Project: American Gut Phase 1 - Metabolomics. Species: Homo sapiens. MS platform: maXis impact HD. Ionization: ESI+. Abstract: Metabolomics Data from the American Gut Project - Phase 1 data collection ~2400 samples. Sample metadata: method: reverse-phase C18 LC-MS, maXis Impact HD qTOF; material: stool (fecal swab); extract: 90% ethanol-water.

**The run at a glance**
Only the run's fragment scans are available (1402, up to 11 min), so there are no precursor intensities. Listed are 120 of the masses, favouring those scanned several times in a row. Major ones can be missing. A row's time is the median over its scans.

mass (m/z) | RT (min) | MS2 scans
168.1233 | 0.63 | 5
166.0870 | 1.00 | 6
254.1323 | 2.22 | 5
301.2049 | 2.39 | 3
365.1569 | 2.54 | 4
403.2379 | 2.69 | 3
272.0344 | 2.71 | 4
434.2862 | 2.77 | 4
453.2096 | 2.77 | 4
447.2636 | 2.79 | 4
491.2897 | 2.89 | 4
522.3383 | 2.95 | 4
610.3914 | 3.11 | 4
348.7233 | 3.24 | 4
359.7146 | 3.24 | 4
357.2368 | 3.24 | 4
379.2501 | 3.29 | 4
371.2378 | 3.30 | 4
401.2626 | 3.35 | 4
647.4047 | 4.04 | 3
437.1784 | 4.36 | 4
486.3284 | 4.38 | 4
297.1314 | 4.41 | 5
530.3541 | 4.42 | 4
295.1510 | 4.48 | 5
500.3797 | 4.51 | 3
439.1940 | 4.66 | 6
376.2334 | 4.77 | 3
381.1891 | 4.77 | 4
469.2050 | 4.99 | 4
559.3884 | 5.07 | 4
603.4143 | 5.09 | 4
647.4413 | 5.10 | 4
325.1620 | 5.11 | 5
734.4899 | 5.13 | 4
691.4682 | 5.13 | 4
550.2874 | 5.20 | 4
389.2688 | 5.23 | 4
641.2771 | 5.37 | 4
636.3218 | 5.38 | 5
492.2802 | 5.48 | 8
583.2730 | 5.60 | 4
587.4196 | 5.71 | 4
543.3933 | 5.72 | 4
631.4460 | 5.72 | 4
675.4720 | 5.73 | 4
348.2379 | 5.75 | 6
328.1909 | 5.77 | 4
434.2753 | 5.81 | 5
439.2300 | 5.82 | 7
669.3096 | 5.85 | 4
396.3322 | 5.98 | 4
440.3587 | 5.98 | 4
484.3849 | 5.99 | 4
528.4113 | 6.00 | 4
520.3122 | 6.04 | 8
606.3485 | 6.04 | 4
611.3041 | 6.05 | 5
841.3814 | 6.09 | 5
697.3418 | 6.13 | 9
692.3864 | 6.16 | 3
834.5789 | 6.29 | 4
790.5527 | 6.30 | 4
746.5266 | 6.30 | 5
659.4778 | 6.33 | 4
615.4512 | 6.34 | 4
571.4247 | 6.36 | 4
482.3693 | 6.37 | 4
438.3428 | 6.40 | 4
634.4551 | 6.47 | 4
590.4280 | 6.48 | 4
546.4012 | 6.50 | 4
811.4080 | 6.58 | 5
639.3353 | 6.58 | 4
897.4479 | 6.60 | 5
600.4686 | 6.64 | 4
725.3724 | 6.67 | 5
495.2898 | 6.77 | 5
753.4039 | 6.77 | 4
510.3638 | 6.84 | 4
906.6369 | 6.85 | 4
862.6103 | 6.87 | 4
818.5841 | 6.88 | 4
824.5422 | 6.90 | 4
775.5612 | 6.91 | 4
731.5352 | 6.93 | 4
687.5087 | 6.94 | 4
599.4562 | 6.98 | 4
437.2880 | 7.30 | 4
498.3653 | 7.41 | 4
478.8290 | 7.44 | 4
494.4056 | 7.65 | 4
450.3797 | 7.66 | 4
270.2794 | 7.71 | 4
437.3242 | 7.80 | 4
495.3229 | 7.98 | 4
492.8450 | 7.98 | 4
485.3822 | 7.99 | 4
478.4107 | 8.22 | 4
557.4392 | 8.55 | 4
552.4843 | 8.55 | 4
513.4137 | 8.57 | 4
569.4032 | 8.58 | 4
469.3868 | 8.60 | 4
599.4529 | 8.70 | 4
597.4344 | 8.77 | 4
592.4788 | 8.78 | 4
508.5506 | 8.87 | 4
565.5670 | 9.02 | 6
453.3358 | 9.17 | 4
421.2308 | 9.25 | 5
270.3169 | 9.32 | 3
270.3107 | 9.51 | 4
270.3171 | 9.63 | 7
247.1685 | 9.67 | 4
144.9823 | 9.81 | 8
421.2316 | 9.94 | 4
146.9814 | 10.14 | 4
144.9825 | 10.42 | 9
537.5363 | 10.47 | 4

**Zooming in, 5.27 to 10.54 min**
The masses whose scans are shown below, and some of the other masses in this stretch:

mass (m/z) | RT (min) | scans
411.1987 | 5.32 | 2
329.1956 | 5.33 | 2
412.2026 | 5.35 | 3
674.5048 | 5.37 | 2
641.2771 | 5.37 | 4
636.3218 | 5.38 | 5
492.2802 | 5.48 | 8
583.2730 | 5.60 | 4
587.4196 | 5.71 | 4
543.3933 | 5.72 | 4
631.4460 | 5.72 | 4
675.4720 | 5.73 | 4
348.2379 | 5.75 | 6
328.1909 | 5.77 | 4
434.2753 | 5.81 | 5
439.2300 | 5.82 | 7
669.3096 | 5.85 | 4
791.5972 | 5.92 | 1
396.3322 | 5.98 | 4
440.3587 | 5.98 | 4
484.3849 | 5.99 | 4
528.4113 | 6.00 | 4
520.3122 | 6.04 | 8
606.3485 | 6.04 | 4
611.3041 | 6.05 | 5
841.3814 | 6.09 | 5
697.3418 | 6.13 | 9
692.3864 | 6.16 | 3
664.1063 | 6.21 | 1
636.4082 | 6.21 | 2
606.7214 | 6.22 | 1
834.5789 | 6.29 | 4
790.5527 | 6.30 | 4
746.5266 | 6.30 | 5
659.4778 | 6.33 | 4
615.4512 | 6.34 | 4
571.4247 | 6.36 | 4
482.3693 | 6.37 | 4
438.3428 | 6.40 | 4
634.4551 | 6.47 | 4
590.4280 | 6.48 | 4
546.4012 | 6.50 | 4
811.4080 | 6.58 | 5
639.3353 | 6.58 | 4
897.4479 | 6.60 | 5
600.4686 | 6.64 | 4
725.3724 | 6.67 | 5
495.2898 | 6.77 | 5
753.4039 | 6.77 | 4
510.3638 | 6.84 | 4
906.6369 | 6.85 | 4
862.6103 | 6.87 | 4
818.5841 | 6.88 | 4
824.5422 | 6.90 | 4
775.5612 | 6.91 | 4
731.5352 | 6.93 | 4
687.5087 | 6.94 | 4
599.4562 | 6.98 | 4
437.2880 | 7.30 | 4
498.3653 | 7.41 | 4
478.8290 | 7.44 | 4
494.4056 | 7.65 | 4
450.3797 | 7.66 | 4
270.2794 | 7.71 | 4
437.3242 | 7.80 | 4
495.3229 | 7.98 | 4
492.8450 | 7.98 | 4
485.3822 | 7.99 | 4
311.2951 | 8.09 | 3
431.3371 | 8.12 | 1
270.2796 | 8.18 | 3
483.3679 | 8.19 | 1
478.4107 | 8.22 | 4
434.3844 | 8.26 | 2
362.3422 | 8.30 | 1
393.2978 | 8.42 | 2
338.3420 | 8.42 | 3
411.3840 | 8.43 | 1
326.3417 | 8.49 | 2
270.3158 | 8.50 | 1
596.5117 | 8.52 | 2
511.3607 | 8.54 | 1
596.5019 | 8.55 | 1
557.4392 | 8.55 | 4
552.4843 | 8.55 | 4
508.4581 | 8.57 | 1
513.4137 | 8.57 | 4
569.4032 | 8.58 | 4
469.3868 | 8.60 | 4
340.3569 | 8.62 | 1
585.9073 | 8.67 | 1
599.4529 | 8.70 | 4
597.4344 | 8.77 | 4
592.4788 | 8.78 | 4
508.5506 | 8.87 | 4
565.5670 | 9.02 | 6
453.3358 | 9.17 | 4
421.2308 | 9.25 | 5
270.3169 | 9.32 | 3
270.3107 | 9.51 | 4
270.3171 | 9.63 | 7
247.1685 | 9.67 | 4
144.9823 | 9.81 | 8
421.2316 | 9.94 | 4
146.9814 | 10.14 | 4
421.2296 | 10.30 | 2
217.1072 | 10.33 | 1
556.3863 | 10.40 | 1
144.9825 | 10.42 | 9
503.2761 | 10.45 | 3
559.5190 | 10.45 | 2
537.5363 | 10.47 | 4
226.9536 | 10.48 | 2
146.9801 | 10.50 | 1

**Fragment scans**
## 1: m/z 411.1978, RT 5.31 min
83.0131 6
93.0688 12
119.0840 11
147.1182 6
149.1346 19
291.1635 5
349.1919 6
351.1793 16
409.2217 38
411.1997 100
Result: Assigned product ions: 93.0688 C7H9+, 83.0131 C4H3O2+. Tentative composition C19H32NaO8+.

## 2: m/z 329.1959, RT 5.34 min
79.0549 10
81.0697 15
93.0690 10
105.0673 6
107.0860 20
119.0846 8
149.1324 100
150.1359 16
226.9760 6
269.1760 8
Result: Losses from the precursor: C6H12O6 to 149.1324. Assigned product ions: 149.1324 C11H17+, 107.0860 C8H11+, 81.0697 C6H9+. Likely formula C17H28O6 ([M+H]+, ion C17H29O6+). Estimated probability 0.86.

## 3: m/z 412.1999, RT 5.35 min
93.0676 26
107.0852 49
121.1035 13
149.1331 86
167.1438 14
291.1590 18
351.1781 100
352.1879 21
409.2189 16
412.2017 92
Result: By mass alone: 149.1331 C11H17+, 107.0852 C8H11+. No confident formula. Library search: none.

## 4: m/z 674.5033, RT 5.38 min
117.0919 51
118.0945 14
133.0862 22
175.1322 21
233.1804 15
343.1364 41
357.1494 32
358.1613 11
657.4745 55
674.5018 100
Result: Losses from the precursor: NH3 to 657.4745. Tentative composition C33H72NO12+. This scan alone may not settle the call.

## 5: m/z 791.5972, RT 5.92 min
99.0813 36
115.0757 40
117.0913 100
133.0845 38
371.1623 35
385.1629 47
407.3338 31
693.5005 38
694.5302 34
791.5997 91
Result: By mass alone: 117.0913 C6H13O2+, 115.0757 C6H11O2+. No confident formula. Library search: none.

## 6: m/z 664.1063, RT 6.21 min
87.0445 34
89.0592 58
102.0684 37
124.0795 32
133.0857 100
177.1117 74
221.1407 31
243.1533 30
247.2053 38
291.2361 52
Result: By mass alone: 89.0592 C4H9O2+, 87.0445 C4H7O2+. Possible markers: 89.0592 (polyethylene glycol unit). No confident formula. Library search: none.

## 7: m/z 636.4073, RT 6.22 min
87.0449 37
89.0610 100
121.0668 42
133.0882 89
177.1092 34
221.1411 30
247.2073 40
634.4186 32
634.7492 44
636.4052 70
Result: Tentative composition C33H59NNaO9+. Another ion of the same compound would help confirm this.

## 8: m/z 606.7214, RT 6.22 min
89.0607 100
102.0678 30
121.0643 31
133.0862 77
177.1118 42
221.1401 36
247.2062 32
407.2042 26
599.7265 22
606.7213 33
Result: No confident formula. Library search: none.

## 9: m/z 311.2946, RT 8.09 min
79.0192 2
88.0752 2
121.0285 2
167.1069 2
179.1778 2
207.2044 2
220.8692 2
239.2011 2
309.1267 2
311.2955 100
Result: Tentative composition C20H39O2+.

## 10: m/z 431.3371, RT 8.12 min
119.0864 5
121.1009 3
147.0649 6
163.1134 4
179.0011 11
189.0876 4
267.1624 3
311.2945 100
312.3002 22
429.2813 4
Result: Tentative composition C24H47O6+. This scan alone may not settle the call. Estimated probability 0.87.

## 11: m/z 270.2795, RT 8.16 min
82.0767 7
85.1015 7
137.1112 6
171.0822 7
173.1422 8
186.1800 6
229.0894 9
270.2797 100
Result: The ion is C17H36NO+. This scan alone may not settle the call.

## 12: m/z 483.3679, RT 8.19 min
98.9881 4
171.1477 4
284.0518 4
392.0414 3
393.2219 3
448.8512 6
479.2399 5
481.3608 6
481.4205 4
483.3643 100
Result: Tentative composition C26H52NaO6+. Another ion of the same compound would help confirm this.

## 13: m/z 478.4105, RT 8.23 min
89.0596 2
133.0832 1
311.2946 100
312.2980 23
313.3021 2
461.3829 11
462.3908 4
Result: Losses from the precursor: NH3 to 461.3829. The ion is C26H56NO6+. Some main peaks are unassigned, so the spectrum may be mixed.

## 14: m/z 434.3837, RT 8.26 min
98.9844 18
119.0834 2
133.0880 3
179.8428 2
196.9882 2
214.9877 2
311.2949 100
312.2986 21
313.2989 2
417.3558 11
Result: Losses from the precursor: NH3 to 417.3558. The ion is C24H52NO5+. Some main peaks are unassigned, so the spectrum may be mixed.

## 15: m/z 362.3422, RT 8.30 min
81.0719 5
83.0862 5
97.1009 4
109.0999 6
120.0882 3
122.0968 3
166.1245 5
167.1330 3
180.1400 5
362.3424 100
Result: Assigned ions: 122.0968 C8H12N+, 97.1009 C7H13+, 83.0862 C6H11+. Tentative composition C24H44NO+.

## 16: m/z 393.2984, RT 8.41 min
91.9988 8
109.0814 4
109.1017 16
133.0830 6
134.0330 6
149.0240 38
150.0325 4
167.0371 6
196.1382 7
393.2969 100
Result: Tentative composition C24H41O4+. This scan alone may not settle the call. Estimated probability 0.70.
Chance of each structure for C24H40O4 [M+H]+: Muqubilin, CC(=CCCC1(C)CCC(C(C)C(=O)O)OO1)CCC1=C(C)CCCC1(C)C, p=23%; C=C1CCCC2C1(C)CCC(C)C2(C)CCC1(C)CCC(C(C)C(=O)O)OO1, p=10%; diacarperoxide D, CC1=C(CCC2(C)CCC(C(C)C(=O)O)OO2)C2(C)CCCC(C)(C)C2CC1, p=3%; other, p=64%

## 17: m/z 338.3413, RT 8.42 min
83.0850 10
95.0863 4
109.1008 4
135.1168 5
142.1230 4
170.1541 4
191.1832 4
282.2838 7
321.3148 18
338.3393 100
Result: Losses from the precursor: NH3 to 321.3148. Assigned ions: 321.3148 C22H41O+, 135.1168 C10H15+, 83.0850 C6H11+. Tentatively the lipid FA 22:1 amide (C22H43NO, [M+H]+). Estimated probability 0.50.

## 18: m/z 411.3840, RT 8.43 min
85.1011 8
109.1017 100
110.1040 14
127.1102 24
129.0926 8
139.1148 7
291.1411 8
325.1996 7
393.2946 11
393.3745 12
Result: Losses from the precursor: H2O to 393.3745. Likely formula C26H50O3 ([M+H]+, ion C26H51O3+). This scan alone may not settle the call. Estimated probability 0.72.

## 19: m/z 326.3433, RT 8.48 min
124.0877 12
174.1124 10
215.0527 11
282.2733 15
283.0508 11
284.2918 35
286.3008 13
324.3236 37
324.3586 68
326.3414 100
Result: Tentative composition C21H44NO+. This scan alone may not settle the call.

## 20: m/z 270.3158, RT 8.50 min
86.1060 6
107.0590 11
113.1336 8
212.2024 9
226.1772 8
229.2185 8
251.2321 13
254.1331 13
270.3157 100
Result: Tentative composition C18H40N+.

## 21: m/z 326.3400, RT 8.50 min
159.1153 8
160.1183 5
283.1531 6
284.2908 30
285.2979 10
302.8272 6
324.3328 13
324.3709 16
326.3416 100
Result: Tentative composition C21H44NO+. This scan alone may not settle the call.

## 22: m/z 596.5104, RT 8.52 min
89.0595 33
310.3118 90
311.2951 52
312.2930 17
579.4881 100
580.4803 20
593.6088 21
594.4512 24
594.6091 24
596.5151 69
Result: By mass alone: 89.0595 C4H9O2+. Possible markers: 89.0595 (polyethylene glycol unit). No confident formula. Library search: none.

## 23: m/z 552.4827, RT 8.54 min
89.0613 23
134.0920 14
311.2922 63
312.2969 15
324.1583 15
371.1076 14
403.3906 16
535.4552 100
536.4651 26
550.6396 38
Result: Losses from the precursor: NH3 to 535.4552. Tentative composition C30H66NO7+. This scan alone may not settle the call.

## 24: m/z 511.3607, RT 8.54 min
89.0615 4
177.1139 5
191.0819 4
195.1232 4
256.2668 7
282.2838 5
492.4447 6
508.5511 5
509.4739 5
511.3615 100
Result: Tentative composition C27H52NaO7+. Another ion of the same compound would help confirm this.

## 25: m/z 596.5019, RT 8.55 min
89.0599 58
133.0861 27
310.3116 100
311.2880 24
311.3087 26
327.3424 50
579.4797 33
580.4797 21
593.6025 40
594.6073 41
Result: By mass alone: 89.0599 C4H9O2+. Possible markers: 89.0599 (polyethylene glycol unit). No confident formula. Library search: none.

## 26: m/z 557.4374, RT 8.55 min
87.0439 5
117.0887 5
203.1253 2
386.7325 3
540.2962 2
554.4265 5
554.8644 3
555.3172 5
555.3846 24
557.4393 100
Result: Tentative composition C30H62NaO7+. Another ion of the same compound would help confirm this.

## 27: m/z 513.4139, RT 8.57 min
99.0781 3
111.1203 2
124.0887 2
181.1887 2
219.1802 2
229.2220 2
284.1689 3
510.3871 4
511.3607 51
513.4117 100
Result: Tentative composition C28H58NaO6+. Another ion of the same compound would help confirm this.

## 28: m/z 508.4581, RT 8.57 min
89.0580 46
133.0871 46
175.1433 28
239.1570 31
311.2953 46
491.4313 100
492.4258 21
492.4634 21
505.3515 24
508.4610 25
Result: Losses from the precursor: NH3 to 491.4313. The ion is C28H62NO6+. This scan alone may not settle the call. Some main peaks are unassigned, so the spectrum may be mixed.

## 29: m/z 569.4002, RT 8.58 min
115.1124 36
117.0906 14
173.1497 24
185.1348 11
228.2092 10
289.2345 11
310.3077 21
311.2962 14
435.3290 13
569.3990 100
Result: Tentative composition C30H58NaO8+. This scan alone may not settle the call.

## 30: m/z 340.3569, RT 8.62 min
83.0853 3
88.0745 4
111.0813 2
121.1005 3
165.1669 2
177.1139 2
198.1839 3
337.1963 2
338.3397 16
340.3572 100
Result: Tentative composition C22H46NO+. This scan alone may not settle the call.

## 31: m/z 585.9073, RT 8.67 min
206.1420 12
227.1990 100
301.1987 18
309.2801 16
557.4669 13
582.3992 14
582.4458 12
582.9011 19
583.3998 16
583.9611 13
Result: No confident formula. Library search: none.

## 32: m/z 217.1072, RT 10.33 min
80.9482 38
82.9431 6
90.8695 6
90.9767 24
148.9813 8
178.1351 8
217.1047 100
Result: Reads as inorganic or metal-containing ion. Estimated probability 0.80.

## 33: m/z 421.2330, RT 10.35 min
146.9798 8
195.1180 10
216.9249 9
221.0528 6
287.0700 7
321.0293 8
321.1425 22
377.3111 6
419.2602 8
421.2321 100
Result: [M+Na]+ of C18H39O7P; best candidate, uncertain: Tri(butoxyethyl)phosphate, CCCCOCCOP(=O)(OCCOCCCC)OCCOCCCC.

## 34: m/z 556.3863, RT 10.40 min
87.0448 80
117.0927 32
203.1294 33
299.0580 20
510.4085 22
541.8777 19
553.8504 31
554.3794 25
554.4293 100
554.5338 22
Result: By mass alone: 87.0448 C4H7O2+. No confident formula. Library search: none.

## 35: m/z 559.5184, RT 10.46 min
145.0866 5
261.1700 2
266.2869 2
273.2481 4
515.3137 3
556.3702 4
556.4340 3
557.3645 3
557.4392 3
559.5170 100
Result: Tentative composition C34H68N2NaO2+. Another ion of the same compound would help confirm this.

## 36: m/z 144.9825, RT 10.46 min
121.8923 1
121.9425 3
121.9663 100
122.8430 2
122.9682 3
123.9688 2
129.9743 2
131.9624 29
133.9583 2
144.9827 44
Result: Reads as inorganic or metal-containing ion. Estimated probability 0.80.

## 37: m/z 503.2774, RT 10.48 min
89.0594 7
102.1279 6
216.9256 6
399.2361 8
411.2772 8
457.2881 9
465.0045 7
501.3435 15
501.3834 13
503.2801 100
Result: By mass alone: 102.1279 C6H16N+, 89.0594 C4H9O2+. Possible markers: 89.0594 (polyethylene glycol unit). No confident formula. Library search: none.

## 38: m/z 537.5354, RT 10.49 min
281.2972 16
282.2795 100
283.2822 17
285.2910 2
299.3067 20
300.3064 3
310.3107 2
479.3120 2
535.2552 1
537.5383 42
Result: Assigned product ions: 299.3067 C18H39N2O+, 282.2795 C18H36NO+. Tentatively N-[2-(hexadecanoylamino)ethyl]hexadecanamide, CCCCCCCCCCCCCCCC(=O)NCCNC(=O)CCCCCCCCCCCCCCC or a related isomer (C34H68N2O2, [M+H]+). Estimated probability 0.68. Likely class: Fatty Acyls.

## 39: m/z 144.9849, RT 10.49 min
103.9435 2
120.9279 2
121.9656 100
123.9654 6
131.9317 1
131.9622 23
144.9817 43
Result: Reads as inorganic or metal-containing ion. This scan alone may not settle the call. Estimated probability 0.67.

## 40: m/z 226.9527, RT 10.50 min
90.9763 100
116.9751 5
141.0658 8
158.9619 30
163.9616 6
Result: Reads as salt cluster ion. Estimated probability 0.80.

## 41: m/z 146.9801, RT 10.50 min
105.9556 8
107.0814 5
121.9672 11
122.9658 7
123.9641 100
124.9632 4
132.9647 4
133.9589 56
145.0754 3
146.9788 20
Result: Reads as inorganic or metal-containing ion. Estimated probability 0.80.

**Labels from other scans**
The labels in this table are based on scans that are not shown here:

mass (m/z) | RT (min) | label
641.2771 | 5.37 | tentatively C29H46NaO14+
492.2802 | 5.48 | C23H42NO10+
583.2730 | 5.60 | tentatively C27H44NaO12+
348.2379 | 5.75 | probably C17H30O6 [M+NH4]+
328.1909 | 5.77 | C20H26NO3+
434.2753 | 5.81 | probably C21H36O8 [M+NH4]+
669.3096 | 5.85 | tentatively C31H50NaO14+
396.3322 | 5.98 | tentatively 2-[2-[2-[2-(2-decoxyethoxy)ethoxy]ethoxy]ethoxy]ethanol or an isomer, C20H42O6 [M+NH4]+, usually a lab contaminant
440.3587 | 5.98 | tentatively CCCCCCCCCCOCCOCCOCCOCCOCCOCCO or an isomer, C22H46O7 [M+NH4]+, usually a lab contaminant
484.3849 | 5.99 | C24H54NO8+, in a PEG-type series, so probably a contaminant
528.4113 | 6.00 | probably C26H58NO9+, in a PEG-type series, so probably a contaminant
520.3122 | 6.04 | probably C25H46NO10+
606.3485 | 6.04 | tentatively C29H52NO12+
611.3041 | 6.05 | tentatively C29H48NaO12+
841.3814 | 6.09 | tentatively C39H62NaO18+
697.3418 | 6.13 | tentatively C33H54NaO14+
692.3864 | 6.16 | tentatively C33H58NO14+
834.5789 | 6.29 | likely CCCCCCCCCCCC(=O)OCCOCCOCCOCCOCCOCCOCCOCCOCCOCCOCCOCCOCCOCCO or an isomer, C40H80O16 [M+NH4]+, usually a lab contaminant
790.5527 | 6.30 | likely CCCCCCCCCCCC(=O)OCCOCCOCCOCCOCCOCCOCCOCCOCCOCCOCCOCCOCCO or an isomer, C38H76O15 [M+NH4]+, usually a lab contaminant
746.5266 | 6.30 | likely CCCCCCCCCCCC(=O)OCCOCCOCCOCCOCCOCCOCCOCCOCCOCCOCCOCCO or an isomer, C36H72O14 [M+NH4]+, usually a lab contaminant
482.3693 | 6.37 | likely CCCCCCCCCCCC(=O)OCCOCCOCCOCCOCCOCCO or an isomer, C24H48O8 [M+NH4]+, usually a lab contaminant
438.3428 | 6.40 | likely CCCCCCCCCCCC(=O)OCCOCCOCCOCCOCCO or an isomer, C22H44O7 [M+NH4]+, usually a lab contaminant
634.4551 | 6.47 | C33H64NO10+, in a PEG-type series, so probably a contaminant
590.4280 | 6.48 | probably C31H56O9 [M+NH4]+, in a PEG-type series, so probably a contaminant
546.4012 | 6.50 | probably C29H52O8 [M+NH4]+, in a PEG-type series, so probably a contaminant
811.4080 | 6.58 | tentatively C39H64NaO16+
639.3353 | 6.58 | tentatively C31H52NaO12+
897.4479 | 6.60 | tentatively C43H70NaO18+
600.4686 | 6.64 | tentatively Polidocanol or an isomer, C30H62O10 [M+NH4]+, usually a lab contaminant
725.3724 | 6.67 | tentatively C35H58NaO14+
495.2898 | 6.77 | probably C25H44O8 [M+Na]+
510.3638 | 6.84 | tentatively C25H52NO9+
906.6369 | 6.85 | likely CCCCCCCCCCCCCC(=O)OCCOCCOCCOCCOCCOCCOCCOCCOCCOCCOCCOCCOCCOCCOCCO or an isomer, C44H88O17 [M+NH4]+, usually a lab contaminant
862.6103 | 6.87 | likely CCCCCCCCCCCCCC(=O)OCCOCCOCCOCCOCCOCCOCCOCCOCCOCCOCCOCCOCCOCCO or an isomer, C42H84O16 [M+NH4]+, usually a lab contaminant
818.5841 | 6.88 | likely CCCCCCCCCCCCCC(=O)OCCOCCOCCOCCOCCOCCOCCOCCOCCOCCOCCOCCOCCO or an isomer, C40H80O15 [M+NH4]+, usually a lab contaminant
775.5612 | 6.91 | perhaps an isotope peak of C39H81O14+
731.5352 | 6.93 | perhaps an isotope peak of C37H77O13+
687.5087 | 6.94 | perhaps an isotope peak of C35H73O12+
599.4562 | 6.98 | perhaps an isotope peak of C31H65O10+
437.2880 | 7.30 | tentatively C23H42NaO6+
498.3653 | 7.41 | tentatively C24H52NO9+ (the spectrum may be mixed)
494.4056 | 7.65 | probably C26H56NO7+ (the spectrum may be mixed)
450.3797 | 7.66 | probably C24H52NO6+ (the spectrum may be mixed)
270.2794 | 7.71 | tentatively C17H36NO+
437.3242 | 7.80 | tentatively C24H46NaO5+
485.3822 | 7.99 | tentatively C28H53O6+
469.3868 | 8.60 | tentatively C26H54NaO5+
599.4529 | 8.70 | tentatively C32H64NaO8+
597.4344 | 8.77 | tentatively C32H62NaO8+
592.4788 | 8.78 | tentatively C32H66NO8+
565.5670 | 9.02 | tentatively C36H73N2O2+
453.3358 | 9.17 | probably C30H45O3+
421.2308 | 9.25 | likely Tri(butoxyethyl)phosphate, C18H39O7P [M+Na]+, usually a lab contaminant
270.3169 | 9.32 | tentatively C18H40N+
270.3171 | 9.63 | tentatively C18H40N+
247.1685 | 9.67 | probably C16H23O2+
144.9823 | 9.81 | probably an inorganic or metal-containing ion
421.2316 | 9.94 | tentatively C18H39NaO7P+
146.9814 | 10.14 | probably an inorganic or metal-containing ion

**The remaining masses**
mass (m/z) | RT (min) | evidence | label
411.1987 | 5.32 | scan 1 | tentatively C19H32NaO8+
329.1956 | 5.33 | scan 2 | probably C17H28O6 [M+H]+
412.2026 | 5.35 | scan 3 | unknown
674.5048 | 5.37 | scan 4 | tentatively C33H72NO12+
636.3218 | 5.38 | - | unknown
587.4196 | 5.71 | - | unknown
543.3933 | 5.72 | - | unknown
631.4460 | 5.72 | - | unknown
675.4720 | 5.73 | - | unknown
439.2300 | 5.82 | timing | probably [M+Na]+ of the molecule that gives 434.2753 (C21H36O8)
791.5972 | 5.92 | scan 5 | unknown
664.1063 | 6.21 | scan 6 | unknown
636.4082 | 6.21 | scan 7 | tentatively C33H59NNaO9+
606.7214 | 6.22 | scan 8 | unknown
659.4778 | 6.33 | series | probably a PEG-type polymer or detergent, one of a series with steps of C2H4O
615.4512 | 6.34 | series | probably a PEG-type polymer or detergent, one of a series with steps of C2H4O
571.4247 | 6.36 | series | probably a PEG-type polymer or detergent, one of a series with steps of C2H4O
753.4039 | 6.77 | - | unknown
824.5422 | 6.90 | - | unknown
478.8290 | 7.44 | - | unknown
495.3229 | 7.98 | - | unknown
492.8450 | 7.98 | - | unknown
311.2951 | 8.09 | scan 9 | tentatively C20H39O2+
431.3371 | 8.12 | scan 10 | tentatively C24H47O6+
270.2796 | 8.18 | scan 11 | probably C17H36NO+
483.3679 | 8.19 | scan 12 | tentatively C26H52NaO6+
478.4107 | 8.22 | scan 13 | probably C26H56NO6+ (the spectrum may be mixed)
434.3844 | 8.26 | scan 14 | probably C24H52NO5+ (the spectrum may be mixed)
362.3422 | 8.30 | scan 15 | tentatively C24H44NO+
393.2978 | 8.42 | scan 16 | tentatively C24H41O4+
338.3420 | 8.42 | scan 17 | tentatively FA 22:1 amide, C22H43NO [M+H]+, usually a lab contaminant
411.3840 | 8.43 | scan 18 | probably C26H50O3 [M+H]+
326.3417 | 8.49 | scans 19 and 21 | tentatively C21H44NO+
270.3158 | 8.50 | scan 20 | tentatively C18H40N+
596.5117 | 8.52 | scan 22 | unknown
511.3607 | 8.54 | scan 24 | tentatively C27H52NaO7+
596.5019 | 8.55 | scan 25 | unknown
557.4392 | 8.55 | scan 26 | tentatively C30H62NaO7+
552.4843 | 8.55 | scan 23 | tentatively C30H66NO7+
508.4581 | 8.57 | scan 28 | probably C28H62NO6+ (the spectrum may be mixed)
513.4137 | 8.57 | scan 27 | tentatively C28H58NaO6+
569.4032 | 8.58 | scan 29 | tentatively C30H58NaO8+
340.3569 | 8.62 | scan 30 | tentatively C22H46NO+
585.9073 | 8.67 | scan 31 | unknown
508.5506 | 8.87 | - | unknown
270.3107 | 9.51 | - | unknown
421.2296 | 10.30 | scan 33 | tentatively Tri(butoxyethyl)phosphate, C18H39O7P [M+Na]+, usually a lab contaminant
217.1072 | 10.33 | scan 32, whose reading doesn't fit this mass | unknown
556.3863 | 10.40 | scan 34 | unknown
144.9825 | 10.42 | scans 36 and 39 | probably an inorganic or metal-containing ion
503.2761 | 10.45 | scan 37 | unknown
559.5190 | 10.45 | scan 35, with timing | probably [M+Na]+ of the molecule that gives 537.5363 (tentatively N-[2-(hexadecanoylamino)ethyl]hexadecanamide or an isomer), usually a lab contaminant
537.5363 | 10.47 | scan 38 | tentatively N-[2-(hexadecanoylamino)ethyl]hexadecanamide or an isomer, C34H68N2O2 [M+H]+, usually a lab contaminant
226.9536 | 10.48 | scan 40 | probably a salt cluster ion
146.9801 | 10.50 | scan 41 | probably an inorganic or metal-containing ion

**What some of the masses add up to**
- At 5.81 min, 2 masses probably come from one molecule, C21H36O8: 434.2753 [M+NH4]+ and 439.2300 [M+Na]+.
- At 10.47 min, 2 masses probably come from one molecule, tentatively N-[2-(hexadecanoylamino)ethyl]hexadecanamide or an isomer (C34H68N2O2), usually a lab contaminant: 537.5363 [M+H]+ and 559.5190 [M+Na]+.